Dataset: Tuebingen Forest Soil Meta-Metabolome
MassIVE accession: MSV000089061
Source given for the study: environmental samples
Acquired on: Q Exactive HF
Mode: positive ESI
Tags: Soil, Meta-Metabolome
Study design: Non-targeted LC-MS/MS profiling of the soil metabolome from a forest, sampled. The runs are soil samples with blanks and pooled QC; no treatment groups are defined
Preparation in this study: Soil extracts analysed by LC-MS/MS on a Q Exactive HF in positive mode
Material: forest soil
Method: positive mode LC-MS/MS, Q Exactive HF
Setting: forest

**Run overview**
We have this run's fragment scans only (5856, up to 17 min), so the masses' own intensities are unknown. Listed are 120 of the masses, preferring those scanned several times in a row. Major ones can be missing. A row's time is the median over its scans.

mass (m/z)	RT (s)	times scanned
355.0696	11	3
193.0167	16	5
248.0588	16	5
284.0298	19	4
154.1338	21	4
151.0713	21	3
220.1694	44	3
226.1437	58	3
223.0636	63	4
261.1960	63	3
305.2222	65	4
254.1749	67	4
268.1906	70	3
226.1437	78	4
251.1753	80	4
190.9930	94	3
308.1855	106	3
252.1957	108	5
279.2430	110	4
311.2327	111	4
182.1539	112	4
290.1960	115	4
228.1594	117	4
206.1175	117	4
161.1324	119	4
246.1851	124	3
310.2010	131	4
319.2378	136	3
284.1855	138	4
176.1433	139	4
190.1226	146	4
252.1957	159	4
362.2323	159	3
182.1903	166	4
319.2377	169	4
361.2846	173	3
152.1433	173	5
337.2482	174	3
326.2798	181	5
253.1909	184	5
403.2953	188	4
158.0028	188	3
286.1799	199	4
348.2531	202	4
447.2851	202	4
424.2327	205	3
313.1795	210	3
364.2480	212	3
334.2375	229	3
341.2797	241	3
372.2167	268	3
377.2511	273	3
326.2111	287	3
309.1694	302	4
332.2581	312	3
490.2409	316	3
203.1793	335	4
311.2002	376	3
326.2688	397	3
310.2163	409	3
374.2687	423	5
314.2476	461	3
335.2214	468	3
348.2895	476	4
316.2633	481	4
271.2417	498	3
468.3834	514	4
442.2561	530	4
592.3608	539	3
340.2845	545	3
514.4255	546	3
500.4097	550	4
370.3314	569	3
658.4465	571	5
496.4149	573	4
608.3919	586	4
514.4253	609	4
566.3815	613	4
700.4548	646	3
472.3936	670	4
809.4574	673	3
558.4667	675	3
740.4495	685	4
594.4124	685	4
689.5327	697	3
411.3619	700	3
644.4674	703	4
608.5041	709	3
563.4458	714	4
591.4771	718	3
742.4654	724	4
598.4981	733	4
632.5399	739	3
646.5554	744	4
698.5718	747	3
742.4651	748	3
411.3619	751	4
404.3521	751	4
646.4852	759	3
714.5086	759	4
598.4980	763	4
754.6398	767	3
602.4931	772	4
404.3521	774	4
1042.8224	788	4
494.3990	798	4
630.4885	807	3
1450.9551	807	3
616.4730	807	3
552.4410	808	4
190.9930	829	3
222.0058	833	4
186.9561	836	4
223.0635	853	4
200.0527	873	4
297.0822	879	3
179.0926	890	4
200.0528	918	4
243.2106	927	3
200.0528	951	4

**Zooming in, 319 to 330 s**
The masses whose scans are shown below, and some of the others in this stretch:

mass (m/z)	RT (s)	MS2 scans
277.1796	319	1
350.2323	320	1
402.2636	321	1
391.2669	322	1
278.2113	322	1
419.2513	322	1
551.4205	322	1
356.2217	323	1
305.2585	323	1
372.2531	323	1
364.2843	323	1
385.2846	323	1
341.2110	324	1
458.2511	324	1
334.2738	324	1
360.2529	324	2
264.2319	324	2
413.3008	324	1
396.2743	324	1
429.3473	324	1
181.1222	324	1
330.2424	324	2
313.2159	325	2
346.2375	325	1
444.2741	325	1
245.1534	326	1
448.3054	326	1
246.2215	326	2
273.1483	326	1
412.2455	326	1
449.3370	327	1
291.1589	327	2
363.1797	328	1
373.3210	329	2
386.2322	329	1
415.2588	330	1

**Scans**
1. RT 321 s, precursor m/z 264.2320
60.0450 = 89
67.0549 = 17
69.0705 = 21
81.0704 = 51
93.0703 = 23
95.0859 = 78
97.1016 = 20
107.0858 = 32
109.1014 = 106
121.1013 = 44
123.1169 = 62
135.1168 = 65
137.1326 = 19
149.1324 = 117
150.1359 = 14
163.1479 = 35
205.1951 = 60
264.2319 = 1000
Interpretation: Ion formula C17H30NO+; adduct and structure open. Likely class: Prenol lipids.
Ranked candidates for C17H29NO [M+H]+: CC(=O)NC1(C)CCC(C(C)=CC=CC(C)C)CC1, p=0.11; CC(=O)NC(C)(CCC=C(C)C)C1CC=C(C)CC1 (in silico), p=0.06; CC(=O)NC12CCCC(C)(CCC3C1CC3(C)C)C2, p=0.04; other, p=0.79
Fragment ions: 60.0450 C2H6NO+; 67.0549 C5H7+; 69.0705 C5H9+; 81.0704 C6H9+; 93.0703 C7H9+; 95.0859 C7H11+; 97.1016 C7H13+; 107.0858 C8H11+; 109.1014 C8H13+; 137.1326 C10H17+; 163.1479 C12H19+; 205.1951 C15H25+ loss of C2H5NO; 264.2319 C17H30NO+ precursor

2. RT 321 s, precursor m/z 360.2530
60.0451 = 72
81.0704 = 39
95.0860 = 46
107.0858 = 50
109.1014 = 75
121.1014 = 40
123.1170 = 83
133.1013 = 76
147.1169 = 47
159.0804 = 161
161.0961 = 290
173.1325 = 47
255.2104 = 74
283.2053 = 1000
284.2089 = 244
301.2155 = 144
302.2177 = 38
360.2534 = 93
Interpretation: Ion C22H34NO3+, likely [M+NH4]+ of C22H30O3; structure open.
Fragment ions: 95.0860 C7H11+; 107.0858 C8H11+; 109.1014 C8H13+; 159.0804 C11H11O+; 161.0961 C11H13O+; 255.2104 C19H27+; 283.2053 C20H27O+ loss of C2H7NO2; 360.2534 C22H34NO3+ precursor

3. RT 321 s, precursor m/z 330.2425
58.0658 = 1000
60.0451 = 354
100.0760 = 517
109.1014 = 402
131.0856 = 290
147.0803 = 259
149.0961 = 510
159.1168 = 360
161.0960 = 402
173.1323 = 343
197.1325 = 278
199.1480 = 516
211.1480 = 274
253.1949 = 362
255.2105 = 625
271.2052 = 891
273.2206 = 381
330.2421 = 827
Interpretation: Ion formula probably C21H32NO2+.
Fragment ions: 58.0658 C3H8N+; 60.0451 C2H6NO+; 100.0760 C5H10NO+; 109.1014 C8H13+; 147.0803 C10H11O+; 149.0961 C10H13O+; 161.0960 C11H13O+; 197.1325 C15H17+; 199.1480 C15H19+; 211.1480 C16H19+; 253.1949 C19H25+ loss of C2H7NO2; 255.2105 C19H27+ loss of C2H5NO2; 271.2052 C19H27O+ loss of C2H5NO; 273.2206 C19H29O+ loss of C2H3NO; 330.2421 C21H32NO2+ precursor

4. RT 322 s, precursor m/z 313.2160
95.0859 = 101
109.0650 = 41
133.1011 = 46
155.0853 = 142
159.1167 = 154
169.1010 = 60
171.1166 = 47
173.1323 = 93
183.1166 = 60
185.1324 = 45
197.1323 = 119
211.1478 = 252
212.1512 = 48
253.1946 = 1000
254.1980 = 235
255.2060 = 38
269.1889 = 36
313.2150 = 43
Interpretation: Ion formula C21H29O2+; adduct and structure open.
Ranked candidates: COC(=O)C1(C)CCCC2(C)c3ccc(C(C)C)cc3C(O)CC12 as [M+H-H2O]+, p=0.15; COC1CC2C(C)(C(=O)O)CCCC2(C)c2ccc(C(C)C)cc21 as [M+H-H2O]+, p=0.04; COC(=O)C12CCCC(C)(C)C1C=Cc1cc(C(C)C)ccc12 as [M+H]+, p=0.04; other, p=0.77
Fragment ions: 95.0859 C7H11+; 109.0650 C7H9O+; 155.0853 C12H11+; 169.1010 C13H13+; 183.1166 C14H15+; 197.1323 C15H17+; 211.1478 C16H19+; 253.1946 C19H25+ loss of C2H4O2; 313.2150 C21H29O2+ precursor

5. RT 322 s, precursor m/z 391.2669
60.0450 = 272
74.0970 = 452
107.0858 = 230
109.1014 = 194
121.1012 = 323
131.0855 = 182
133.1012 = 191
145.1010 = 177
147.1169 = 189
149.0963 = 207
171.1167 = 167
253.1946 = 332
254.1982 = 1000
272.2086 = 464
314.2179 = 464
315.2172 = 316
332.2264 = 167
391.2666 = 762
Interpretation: Ion formula probably C23H36NO4+. What was isolated is the M+1 isotope of that ion.

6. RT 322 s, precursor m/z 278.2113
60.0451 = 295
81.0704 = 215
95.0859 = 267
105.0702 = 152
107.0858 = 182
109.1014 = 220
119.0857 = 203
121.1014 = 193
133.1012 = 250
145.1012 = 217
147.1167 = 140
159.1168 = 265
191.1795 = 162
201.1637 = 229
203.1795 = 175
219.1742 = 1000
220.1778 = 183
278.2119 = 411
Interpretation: Ion formula C17H28NO2+; adduct and structure open.
Fragment ions: 60.0451 C2H6NO+; 81.0704 C6H9+; 95.0859 C7H11+; 105.0702 C8H9+; 107.0858 C8H11+; 109.1014 C8H13+; 119.0857 C9H11+; 191.1795 C14H23+ loss of C3H5NO2; 201.1637 C15H21+ loss of C2H7NO2; 203.1795 C15H23+ loss of C2H5NO2; 219.1742 C15H23O+ loss of C2H5NO; 278.2119 C17H28NO2+ precursor

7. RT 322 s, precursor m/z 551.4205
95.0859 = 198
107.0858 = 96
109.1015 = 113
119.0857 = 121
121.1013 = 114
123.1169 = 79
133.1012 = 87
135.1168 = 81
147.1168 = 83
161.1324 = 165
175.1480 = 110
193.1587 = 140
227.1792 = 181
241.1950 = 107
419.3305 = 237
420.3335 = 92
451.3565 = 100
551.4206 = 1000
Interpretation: Ion C35H55N2O3+, likely [M+H]+ of C35H54N2O3; structure open.
Fragment ions: 95.0859 C7H11+; 107.0858 C8H11+; 109.1015 C8H13+; 119.0857 C9H11+; 175.1480 C13H19+; 193.1587 C13H21O+; 227.1792 C17H23+; 241.1950 C18H25+; 419.3305 C30H43O+; 451.3565 C31H47O2+; 551.4206 C35H55N2O3+ precursor

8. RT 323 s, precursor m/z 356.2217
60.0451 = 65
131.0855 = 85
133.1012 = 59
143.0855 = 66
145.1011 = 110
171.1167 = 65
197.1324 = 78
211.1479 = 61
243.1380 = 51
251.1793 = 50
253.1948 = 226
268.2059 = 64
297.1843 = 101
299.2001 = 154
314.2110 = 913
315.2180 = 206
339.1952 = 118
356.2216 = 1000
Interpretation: Ion formula C22H30NO3+; adduct and structure open.
Fragment ions: 60.0451 C2H6NO+; 143.0855 C11H11+; 197.1324 C15H17+; 211.1479 C16H19+; 243.1380 C16H19O2+; 251.1793 C19H23+; 253.1948 C19H25+; 268.2059 C19H26N+ loss of C3H4O3; 297.1843 C20H25O2+ loss of C2H5NO; 299.2001 C20H27O2+ loss of C2H3NO; 314.2110 C20H28NO2+ loss of C2H2O; 339.1952 C22H27O3+ loss of NH3; 356.2216 C22H30NO3+ precursor

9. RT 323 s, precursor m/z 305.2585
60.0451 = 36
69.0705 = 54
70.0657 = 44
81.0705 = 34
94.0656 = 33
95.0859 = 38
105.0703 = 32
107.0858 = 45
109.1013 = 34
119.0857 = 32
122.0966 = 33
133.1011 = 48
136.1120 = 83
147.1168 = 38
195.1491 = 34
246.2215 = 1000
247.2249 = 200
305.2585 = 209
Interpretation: Ion formula probably C19H33N2O+.
Fragment ions: 69.0705 C5H9+; 70.0657 C4H8N+; 107.0858 C8H11+; 136.1120 C9H14N+; 246.2215 C17H28N+ loss of C2H5NO; 305.2585 C19H33N2O+ precursor

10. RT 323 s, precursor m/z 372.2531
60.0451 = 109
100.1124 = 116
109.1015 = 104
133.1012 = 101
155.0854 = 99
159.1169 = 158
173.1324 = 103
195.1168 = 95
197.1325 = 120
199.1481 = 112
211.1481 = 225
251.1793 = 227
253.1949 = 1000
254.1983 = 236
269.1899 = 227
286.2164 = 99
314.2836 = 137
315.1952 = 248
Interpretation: Ion formula C23H34NO3+; adduct and structure open. This ion alone may not settle the call.
Fragment ions: 60.0451 C2H6NO+; 100.1124 C6H14N+; 109.1015 C8H13+; 155.0854 C12H11+; 195.1168 C15H15+; 197.1325 C15H17+; 199.1481 C15H19+; 211.1481 C16H19+; 251.1793 C19H23+; 253.1949 C19H25+; 269.1899 C19H25O+; 286.2164 C19H28NO+ loss of C4H6O2; 315.1952 C20H27O3+ loss of C3H7N

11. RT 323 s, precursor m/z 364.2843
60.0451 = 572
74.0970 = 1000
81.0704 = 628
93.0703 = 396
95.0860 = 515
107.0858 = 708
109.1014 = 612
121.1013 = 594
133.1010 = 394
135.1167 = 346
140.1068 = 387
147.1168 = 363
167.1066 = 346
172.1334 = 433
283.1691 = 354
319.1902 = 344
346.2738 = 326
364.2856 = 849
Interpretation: Ion formula C22H38NO3+; adduct and structure open.
Fragment ions: 60.0451 C2H6NO+; 74.0970 C4H12N+; 81.0704 C6H9+; 93.0703 C7H9+; 95.0860 C7H11+; 107.0858 C8H11+; 109.1014 C8H13+; 140.1068 C8H14NO+; 167.1066 C10H15O2+; 172.1334 C9H18NO2+; 346.2738 C22H36NO2+ loss of H2O; 364.2856 C22H38NO3+ precursor

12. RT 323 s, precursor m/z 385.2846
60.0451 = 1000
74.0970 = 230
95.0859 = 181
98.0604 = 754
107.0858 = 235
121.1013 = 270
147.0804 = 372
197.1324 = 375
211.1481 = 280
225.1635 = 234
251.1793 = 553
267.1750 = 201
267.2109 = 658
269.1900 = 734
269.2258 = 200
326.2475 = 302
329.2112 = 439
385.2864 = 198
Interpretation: Ion formula probably C24H37N2O2+. This ion alone may not settle the call.
Fragment ions: 60.0451 C2H6NO+; 74.0970 C4H12N+; 95.0859 C7H11+; 98.0604 C5H8NO+; 107.0858 C8H11+; 147.0804 C10H11O+; 197.1324 C15H17+; 211.1481 C16H19+; 225.1635 C17H21+; 251.1793 C19H23+; 267.1750 C19H23O+; 267.2109 C20H27+; 269.1900 C19H25O+; 269.2258 C20H29+; 326.2475 C22H32NO+ loss of C2H5NO; 385.2864 C24H37N2O2+ precursor

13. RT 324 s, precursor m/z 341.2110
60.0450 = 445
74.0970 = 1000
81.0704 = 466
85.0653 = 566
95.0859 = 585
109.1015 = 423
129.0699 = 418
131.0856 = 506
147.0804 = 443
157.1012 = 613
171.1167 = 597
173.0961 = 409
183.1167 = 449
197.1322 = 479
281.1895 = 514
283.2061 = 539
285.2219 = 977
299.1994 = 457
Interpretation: Ion formula C22H29O3+; adduct and structure open.
Fragment ions: 81.0704 C6H9+; 85.0653 C5H9O+; 95.0859 C7H11+; 109.1015 C8H13+; 129.0699 C10H9+; 147.0804 C10H11O+; 173.0961 C12H13O+; 183.1167 C14H15+; 197.1322 C15H17+; 281.1895 C20H25O+ loss of C2H4O2; 283.2061 C20H27O+ loss of C2H2O2; 285.2219 C20H29O+ loss of C2O2

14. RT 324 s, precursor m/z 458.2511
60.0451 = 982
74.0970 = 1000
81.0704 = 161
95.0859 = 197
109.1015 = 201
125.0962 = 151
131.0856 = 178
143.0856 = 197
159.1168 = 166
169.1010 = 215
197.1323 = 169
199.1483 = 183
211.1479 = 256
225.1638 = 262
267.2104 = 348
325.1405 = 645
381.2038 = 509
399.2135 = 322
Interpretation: Ion formula probably C24H37NNaO6+. This ion alone may not settle the call.
Fragment ions: 60.0451 C2H6NO+; 74.0970 C4H12N+; 81.0704 C6H9+; 95.0859 C7H11+; 109.1015 C8H13+; 125.0962 C8H13O+; 143.0856 C11H11+; 169.1010 C13H13+; 197.1323 C15H17+; 199.1483 C15H19+; 211.1479 C16H19+; 225.1638 C17H21+; 267.2104 C20H27+; 325.1405 C18H22NaO4+; 381.2038 C22H30NaO4+ loss of C2H7NO2; 399.2135 C22H32NaO5+ loss of C2H5NO

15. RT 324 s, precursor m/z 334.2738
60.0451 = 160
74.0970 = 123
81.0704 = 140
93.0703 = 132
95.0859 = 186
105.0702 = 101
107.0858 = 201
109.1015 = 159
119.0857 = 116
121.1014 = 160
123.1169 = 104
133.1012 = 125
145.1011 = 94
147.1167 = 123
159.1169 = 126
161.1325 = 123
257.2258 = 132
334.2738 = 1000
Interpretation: Ion formula C21H36NO2+; adduct and structure open.
Fragment ions: 81.0704 C6H9+; 93.0703 C7H9+; 95.0859 C7H11+; 105.0702 C8H9+; 107.0858 C8H11+; 109.1015 C8H13+; 119.0857 C9H11+; 257.2258 C19H29+ loss of C2H7NO2; 334.2738 C21H36NO2+ precursor

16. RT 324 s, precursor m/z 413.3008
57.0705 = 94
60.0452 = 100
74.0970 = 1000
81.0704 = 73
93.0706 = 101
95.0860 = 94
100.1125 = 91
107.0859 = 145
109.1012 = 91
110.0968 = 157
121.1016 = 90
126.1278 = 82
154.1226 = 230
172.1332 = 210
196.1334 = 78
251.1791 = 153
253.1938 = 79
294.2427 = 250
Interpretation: Ion formula C22H41N2O5+; adduct and structure open. This ion alone may not settle the call.
Fragment ions: 57.0705 C4H9+; 60.0452 C2H6NO+; 74.0970 C4H12N+; 81.0704 C6H9+; 93.0706 C7H9+; 95.0860 C7H11+; 100.1125 C6H14N+; 107.0859 C8H11+; 109.1012 C8H13+; 110.0968 C7H12N+; 126.1278 C8H16N+; 154.1226 C9H16NO+; 172.1332 C9H18NO2+; 196.1334 C11H18NO2+; 251.1791 C19H23+; 294.2427 C18H32NO2+

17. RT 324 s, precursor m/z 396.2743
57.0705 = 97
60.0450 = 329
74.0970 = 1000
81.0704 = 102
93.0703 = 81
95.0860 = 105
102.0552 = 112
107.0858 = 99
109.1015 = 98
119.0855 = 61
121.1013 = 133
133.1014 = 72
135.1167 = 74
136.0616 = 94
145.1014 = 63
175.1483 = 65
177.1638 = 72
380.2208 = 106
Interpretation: Ion formula C22H38NO5+; adduct and structure open.
Fragment ions: 57.0705 C4H9+; 81.0704 C6H9+; 93.0703 C7H9+; 95.0860 C7H11+; 107.0858 C8H11+; 109.1015 C8H13+; 119.0855 C9H11+; 175.1483 C13H19+; 177.1638 C13H21+

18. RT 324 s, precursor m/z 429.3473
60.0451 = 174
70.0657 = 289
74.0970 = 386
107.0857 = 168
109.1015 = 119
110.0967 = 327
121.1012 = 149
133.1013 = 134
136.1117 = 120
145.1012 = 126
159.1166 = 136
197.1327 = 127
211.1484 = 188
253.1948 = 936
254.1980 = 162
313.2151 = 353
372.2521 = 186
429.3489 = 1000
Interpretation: Small ions: 110.0967 C7H12N+, 109.1015 C8H13+, 107.0857 C8H11+.

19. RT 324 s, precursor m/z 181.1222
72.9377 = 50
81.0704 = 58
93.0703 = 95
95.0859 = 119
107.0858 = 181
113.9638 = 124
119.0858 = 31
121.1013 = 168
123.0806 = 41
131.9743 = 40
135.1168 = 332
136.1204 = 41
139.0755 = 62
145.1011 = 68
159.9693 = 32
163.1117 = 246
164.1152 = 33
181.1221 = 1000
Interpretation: [M+H]+ of C11H16O2, probably Dihydroactinidiolide, CC1(C)CCCC2(C)OC(=O)C=C12. Likely class: Benzofurans.
Ranked candidates for C11H16O2 [M+H]+: Dihydroactinidiolide, CC1(C)CCCC2(C)OC(=O)C=C12, p=0.81; other, p=0.19
Fragment ions: 81.0704 C6H9+; 93.0703 C7H9+ loss of C4H8O2; 95.0859 C7H11+ loss of C4H6O2; 107.0858 C8H11+ loss of C3H6O2; 119.0858 C9H11+ loss of C2H6O2; 123.0806 C8H11O+ loss of C3H6O; 139.0755 C8H11O2+ loss of C3H6; 163.1117 C11H15O+ loss of H2O; 181.1221 C11H17O2+ precursor

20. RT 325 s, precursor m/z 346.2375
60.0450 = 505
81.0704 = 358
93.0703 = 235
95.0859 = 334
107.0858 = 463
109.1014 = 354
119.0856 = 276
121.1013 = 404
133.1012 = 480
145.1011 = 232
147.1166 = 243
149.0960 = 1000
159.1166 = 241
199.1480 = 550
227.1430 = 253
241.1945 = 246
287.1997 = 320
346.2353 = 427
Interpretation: Ion formula C21H32NO3+; adduct and structure open.
Fragment ions: 60.0450 C2H6NO+; 81.0704 C6H9+; 93.0703 C7H9+; 95.0859 C7H11+; 107.0858 C8H11+; 109.1014 C8H13+; 119.0856 C9H11+; 149.0960 C10H13O+; 199.1480 C15H19+; 227.1430 C16H19O+; 241.1945 C18H25+; 346.2353 C21H32NO3+ precursor

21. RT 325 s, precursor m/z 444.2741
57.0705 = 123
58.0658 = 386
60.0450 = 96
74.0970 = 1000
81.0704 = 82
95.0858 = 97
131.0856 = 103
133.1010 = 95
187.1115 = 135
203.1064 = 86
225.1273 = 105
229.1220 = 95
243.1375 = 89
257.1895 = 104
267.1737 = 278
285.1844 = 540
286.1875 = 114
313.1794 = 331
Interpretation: Ion formula probably C26H38NO5+.
Fragment ions: 57.0705 C4H9+; 58.0658 C3H8N+; 60.0450 C2H6NO+; 74.0970 C4H12N+; 81.0704 C6H9+; 95.0858 C7H11+; 187.1115 C13H15O+; 203.1064 C13H15O2+; 225.1273 C16H17O+; 229.1220 C15H17O2+; 243.1375 C16H19O2+; 257.1895 C18H25O+; 267.1737 C19H23O+; 285.1844 C19H25O2+; 313.1794 C20H25O3+

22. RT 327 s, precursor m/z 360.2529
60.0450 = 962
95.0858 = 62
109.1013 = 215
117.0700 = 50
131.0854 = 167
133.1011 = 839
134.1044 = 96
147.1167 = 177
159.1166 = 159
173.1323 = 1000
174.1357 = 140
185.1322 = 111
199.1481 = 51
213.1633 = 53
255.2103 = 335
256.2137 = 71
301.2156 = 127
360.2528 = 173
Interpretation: Ion C22H34NO3+, likely [M+H]+ of C22H33NO3; structure open. Likely class: Prenol lipids.
Fragment ions: 60.0450 C2H6NO+; 95.0858 C7H11+; 109.1013 C8H13+; 117.0700 C9H9+; 199.1481 C15H19+; 213.1633 C16H21+; 255.2103 C19H27+; 301.2156 C20H29O2+ loss of C2H5NO; 360.2528 C22H34NO3+ precursor

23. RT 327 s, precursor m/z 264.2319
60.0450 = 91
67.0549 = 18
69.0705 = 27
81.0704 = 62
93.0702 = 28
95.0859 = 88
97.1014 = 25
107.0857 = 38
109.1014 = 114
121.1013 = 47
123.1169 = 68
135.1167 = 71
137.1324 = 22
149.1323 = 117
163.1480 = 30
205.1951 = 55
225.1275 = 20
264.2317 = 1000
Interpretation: Ion formula C17H30NO+; adduct and structure open.
Fragment ions: 60.0450 C2H6NO+; 67.0549 C5H7+; 69.0705 C5H9+; 81.0704 C6H9+; 93.0702 C7H9+; 95.0859 C7H11+; 97.1014 C7H13+; 107.0857 C8H11+; 109.1014 C8H13+; 137.1324 C10H17+; 163.1480 C12H19+; 205.1951 C15H25+ loss of C2H5NO; 264.2317 C17H30NO+ precursor

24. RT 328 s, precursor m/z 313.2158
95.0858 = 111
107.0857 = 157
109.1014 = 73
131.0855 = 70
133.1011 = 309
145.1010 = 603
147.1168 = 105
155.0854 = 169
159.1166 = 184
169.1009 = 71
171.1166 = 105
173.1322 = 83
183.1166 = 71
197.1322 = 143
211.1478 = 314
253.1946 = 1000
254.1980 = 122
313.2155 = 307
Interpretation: Ion formula C21H29O2+; adduct and structure open.
Fragment ions: 95.0858 C7H11+; 107.0857 C8H11+; 109.1014 C8H13+; 155.0854 C12H11+; 169.1009 C13H13+; 183.1166 C14H15+; 197.1322 C15H17+; 211.1478 C16H19+; 253.1946 C19H25+ loss of C2H4O2; 313.2155 C21H29O2+ precursor

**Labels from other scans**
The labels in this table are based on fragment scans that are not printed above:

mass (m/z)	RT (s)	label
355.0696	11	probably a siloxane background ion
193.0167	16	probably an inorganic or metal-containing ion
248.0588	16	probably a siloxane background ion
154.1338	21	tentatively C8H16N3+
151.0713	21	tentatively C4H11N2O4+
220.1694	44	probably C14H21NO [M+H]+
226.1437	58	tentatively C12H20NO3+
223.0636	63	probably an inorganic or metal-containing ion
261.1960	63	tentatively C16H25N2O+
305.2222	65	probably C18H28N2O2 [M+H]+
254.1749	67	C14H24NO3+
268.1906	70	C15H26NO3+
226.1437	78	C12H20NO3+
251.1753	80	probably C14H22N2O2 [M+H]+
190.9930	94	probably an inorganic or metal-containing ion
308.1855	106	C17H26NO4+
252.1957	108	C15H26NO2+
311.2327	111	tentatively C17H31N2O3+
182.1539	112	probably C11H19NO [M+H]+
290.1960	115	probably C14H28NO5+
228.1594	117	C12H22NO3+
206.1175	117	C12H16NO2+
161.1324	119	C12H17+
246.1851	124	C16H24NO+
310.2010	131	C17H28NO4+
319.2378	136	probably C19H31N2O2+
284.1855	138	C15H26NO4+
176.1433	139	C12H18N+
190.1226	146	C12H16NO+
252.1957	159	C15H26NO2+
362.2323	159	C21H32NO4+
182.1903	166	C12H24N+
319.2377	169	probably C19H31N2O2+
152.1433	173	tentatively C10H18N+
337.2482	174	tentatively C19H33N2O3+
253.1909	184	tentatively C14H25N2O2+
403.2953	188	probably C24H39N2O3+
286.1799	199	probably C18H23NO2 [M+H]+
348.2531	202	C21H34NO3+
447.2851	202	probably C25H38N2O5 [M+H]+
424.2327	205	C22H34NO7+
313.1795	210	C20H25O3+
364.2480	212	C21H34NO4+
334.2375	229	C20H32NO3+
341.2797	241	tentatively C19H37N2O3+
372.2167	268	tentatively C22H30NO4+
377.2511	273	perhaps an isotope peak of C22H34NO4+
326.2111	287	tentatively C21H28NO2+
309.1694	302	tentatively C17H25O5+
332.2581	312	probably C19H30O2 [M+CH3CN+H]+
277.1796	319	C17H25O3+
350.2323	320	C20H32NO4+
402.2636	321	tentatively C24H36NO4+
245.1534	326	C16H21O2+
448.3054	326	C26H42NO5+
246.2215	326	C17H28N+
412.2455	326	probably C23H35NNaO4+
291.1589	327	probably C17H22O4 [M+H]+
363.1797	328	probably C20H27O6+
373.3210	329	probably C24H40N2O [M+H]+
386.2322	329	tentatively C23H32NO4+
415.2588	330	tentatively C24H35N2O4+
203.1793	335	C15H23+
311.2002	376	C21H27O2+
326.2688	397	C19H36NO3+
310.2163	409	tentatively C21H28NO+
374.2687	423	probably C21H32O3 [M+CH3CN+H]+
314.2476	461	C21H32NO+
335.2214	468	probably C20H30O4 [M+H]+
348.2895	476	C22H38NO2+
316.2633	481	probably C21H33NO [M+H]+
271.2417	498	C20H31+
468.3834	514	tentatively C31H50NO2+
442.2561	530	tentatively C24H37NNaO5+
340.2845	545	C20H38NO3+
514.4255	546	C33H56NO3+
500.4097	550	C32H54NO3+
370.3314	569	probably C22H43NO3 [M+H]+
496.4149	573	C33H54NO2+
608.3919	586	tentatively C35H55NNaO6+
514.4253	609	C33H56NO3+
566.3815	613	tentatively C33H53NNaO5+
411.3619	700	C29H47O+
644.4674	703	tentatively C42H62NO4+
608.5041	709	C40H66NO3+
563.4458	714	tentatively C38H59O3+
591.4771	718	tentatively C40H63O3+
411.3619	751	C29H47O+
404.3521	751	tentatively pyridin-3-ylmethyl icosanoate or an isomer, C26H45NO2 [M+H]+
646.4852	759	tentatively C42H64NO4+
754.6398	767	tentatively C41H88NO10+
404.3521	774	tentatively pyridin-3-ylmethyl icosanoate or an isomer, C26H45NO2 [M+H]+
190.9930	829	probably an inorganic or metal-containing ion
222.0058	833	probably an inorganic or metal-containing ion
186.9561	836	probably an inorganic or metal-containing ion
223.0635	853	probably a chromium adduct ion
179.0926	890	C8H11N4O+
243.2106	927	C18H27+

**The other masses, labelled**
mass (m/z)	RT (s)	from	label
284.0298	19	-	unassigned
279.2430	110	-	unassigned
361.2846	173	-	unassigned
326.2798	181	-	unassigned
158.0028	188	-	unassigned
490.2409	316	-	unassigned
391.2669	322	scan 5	perhaps an isotope peak of C23H36NO4+
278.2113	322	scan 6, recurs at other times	C17H28NO2+ (perhaps background, or a peak's tail)
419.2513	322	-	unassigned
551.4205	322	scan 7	probably C35H54N2O3 [M+H]+
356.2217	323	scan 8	C22H30NO3+
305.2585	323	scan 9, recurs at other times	tentatively C19H33N2O+ (perhaps background, or a peak's tail)
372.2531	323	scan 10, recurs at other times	probably C23H34NO3+ (perhaps background, or a peak's tail)
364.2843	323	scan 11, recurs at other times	C22H38NO3+ (perhaps background, or a peak's tail)
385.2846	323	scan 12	tentatively C24H37N2O2+
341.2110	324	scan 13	C22H29O3+
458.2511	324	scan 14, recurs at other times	tentatively C24H37NNaO6+ (perhaps background, or a peak's tail)
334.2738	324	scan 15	C21H36NO2+
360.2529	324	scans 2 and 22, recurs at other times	probably C22H30O3 [M+NH4]+ (perhaps background, or a peak's tail)
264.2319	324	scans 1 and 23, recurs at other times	C17H30NO+ (perhaps background, or a peak's tail)
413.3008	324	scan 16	probably C22H41N2O5+
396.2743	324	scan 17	C22H38NO5+
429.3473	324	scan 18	unassigned
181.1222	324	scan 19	likely Dihydroactinidiolide, C11H16O2 [M+H]+
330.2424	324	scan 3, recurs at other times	tentatively C21H32NO2+ (perhaps background, or a peak's tail)
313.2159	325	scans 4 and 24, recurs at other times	C21H29O2+ (perhaps background, or a peak's tail)
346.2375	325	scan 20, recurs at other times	C21H32NO3+ (perhaps background, or a peak's tail)
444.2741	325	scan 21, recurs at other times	tentatively C26H38NO5+ (perhaps background, or a peak's tail)
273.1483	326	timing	probably [M+H-H2O]+ of the molecule that gives 291.1589 (C17H22O4)
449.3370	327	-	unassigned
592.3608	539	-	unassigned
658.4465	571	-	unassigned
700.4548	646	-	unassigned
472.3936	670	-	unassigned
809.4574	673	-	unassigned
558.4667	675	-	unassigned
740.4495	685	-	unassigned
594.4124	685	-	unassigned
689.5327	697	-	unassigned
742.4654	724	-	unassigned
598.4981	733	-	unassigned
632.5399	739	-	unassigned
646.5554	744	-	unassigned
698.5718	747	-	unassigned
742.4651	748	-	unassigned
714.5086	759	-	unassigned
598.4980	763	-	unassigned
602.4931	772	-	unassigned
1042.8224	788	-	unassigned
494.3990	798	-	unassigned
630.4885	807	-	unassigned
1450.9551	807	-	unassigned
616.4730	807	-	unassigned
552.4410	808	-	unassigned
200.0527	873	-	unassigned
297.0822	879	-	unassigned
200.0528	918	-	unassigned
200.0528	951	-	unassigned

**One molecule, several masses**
- At 327 s, 2 masses probably come from one molecule, C17H22O4: 291.1589 [M+H]+ and 273.1483 [M+H-H2O]+.